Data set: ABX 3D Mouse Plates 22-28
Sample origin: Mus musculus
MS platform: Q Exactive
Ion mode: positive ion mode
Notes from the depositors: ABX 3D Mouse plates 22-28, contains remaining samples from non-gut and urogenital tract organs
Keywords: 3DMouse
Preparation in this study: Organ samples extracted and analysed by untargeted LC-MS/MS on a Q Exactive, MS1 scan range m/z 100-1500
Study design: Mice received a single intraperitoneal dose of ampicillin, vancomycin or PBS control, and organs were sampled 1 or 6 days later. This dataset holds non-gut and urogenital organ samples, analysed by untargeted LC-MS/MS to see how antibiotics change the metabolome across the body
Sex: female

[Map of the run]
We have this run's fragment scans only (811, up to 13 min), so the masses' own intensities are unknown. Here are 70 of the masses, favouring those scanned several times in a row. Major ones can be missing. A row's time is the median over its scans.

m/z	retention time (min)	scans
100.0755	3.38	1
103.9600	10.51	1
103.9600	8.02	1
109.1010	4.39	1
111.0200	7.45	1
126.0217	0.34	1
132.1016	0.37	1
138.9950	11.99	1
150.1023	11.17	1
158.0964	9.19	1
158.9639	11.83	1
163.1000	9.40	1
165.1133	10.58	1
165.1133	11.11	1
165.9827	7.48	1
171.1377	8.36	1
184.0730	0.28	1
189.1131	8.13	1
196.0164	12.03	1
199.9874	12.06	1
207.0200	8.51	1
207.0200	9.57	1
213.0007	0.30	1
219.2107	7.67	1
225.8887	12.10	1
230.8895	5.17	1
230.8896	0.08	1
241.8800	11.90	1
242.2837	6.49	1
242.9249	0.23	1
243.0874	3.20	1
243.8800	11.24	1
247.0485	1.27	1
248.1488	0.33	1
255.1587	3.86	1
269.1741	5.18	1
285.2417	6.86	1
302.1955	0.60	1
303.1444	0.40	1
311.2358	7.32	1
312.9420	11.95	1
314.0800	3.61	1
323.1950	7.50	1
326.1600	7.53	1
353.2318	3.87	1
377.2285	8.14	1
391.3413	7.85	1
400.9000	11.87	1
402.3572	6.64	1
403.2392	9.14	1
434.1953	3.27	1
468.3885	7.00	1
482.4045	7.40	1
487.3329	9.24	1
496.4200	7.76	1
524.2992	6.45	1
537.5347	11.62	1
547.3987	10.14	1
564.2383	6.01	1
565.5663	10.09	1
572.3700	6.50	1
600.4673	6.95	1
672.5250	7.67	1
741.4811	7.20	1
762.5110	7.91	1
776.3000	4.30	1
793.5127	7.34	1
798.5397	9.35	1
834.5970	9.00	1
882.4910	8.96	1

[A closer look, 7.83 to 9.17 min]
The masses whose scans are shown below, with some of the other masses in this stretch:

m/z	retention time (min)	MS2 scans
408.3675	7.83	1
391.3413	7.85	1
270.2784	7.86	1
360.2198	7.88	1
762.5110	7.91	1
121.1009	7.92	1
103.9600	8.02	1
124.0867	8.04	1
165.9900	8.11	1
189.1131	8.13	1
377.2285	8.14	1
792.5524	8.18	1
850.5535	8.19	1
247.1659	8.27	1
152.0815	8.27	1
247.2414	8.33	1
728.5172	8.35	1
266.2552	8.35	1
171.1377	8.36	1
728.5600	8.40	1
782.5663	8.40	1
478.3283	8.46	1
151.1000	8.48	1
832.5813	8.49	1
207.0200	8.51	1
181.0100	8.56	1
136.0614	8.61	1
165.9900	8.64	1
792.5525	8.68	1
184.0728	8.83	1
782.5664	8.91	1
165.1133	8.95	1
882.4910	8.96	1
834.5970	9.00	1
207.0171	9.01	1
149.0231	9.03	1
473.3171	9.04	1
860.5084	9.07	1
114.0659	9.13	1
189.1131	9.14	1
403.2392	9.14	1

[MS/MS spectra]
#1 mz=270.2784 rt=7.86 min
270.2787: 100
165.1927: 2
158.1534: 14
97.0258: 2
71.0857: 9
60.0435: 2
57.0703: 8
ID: Assigned product ions: 158.1534 C9H20NO+, 71.0857 C5H11+, 57.0703 C4H9+. Likely formula C17H35NO ([M+H]+, ion C17H36NO+).
Ranked candidates for C17H35NO [M+H]+: N,N-bis(2-ethylhexyl)formamide, CCCCC(CC)CN(C=O)CC(CC)CCCC 28%; N,N-dioctylformamide, CCCCCCCCN(C=O)CCCCCCCC 6%; N-octylnonanamide, CCCCCCCCNC(=O)CCCCCCCC 4%; something else 62%

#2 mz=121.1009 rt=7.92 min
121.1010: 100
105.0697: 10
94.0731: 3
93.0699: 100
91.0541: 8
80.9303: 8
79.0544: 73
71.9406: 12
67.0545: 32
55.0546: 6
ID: Composition C9H13+; not identified further.

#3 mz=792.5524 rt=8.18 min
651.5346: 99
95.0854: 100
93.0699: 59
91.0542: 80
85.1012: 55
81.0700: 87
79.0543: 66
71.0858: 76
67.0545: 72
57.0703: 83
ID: Fragments: 95.0854 C7H11+, 81.0700 C6H9+. Composition C45H79NO8P+; not identified further. Class: Glycerophospholipids.

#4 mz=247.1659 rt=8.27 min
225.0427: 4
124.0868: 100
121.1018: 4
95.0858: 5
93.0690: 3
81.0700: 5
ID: Composition C12H19N6+; not identified further.

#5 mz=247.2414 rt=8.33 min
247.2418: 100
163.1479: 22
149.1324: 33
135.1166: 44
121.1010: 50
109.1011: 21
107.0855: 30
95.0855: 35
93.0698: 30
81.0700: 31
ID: Assigned product ions: 149.1324 C11H17+, 135.1166 C10H15+, 121.1010 C9H13+, 107.0855 C8H11+, 95.0855 C7H11+, 81.0700 C6H9+. Composition C18H31+; not identified further.

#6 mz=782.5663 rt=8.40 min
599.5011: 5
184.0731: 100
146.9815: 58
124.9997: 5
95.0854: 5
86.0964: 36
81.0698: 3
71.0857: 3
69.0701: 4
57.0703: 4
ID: Composition C42H82NNaO8P+; not identified further. Class: Glycerophospholipids.

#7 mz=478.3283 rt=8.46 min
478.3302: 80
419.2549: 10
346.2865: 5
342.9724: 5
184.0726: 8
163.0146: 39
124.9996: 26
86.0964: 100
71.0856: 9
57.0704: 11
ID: Peaks explained: 163.0146 C5H8O4P+, 124.9996 C2H6O4P+, 86.0964 C5H12N+. Composition C24H49NO6P+; not identified further. Class: Glycerophospholipids.

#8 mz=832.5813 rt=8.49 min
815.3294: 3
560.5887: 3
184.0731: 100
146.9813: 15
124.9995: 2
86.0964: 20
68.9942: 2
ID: Peaks explained: 184.0731 C5H15NO4P+, 86.0964 C5H12N+. Likely formula C48H82NO8P ([M+H]+, ion C48H83NO8P+). Class: Glycerophospholipids.

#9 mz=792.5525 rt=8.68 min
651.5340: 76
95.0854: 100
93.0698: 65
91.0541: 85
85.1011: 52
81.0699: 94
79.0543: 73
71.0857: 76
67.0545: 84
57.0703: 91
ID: Fragment formulas: 95.0854 C7H11+, 91.0541 C7H7+, 81.0699 C6H9+, 57.0703 C4H9+. [M+H]+ of PE 40:6, C45H78NO8P (rule-based lipid annotation).

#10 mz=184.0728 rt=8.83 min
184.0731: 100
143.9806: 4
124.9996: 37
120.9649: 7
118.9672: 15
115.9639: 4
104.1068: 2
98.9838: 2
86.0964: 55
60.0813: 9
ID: Peaks explained: 124.9996 C2H6O4P+, 86.0964 C5H12N+, 60.0813 C3H10N+. Composition C5H15NO4P+; not identified further. Class: Organonitrogen compounds.

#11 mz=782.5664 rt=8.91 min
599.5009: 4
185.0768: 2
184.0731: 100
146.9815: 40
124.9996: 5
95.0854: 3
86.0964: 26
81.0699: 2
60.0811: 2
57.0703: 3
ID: Fragments: 146.9815 C2H5NaO4P+, 86.0964 C5H12N+. Composition C42H82NNaO8P+; not identified further. Class: Glycerophospholipids.

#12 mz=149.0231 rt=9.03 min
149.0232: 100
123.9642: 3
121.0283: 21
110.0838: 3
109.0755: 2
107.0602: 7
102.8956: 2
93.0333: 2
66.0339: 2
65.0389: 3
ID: Assigned product ions: 121.0283 C7H5O2+, 93.0333 C6H5O+, 65.0389 C5H5+. Composition C8H5O3+; not identified further.

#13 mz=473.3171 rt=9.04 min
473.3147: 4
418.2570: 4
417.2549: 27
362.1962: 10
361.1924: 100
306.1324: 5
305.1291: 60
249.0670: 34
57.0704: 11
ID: Peaks explained: 417.2549 C25H38O3P+, 361.1924 C21H30O3P+, 305.1291 C17H22O3P+, 249.0670 C13H14O3P+. Likely formula C29H45O3P ([M+H]+, ion C29H46O3P+). Class: Benzene and substituted derivatives.
Ranked candidates for C29H45O3P [M+H]+: CC(C)(C)c1ccc(OP(C)(=O)Oc2ccc(C(C)(C)C)cc2C(C)(C)C)c(C(C)(C)C)c1 25%; bis(2,4-ditert-butylphenyl) methyl phosphite, COP(Oc1ccc(C(C)(C)C)cc1C(C)(C)C)Oc1ccc(C(C)(C)C)cc1C(C)(C)C 14%; Cc1cc(C(C)(C)C)c(OP(O)Oc2ccc(C(C)(C)C)cc2C(C)(C)C)c(C(C)(C)C)c1 11%; something else 50%

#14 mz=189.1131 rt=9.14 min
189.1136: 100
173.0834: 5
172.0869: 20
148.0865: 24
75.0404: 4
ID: Peaks explained: 172.0869 C10H10N3+, 148.0865 C8H10N3+. Composition C10H13N4+; not identified further.

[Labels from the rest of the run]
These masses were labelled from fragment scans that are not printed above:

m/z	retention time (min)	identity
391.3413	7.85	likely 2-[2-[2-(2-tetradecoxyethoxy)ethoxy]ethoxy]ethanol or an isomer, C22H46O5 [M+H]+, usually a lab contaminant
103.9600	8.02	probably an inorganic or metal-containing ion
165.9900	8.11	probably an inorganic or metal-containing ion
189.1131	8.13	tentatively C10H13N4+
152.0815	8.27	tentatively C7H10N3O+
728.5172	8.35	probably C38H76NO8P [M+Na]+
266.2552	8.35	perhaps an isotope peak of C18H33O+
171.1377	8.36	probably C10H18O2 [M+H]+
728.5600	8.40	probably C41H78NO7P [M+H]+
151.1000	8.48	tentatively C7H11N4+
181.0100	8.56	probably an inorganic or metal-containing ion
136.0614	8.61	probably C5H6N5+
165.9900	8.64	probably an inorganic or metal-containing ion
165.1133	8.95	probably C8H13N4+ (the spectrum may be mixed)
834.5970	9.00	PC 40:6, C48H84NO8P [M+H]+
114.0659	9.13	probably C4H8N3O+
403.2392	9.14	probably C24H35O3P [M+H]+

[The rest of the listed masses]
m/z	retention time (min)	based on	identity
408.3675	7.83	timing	probably [M+NH4]+ of the molecule that gives 391.3413 (C22H46O5), usually a lab contaminant
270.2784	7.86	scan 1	probably C17H35NO [M+H]+
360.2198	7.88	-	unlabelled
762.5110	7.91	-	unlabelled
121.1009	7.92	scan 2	C9H13+
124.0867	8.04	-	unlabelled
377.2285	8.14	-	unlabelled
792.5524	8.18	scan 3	C45H79NO8P+
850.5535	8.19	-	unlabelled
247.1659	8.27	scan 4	C12H19N6+
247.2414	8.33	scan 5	C18H31+
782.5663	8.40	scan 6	C42H82NNaO8P+
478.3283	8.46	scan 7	C24H49NO6P+
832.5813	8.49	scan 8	probably C48H82NO8P [M+H]+
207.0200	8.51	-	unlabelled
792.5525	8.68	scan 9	PE 40:6, C45H78NO8P [M+H]+
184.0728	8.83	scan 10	C5H15NO4P+
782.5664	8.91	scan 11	C42H82NNaO8P+
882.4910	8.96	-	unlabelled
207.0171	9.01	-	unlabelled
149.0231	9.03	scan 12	C8H5O3+
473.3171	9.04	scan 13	probably C29H45O3P [M+H]+
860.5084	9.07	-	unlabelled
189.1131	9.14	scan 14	C10H13N4+

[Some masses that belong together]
- At 7.85 min, 2 masses probably come from one molecule, likely 2-[2-[2-(2-tetradecoxyethoxy)ethoxy]ethoxy]ethanol or an isomer (C22H46O5), usually a lab contaminant: 391.3413 [M+H]+ and 408.3675 [M+NH4]+.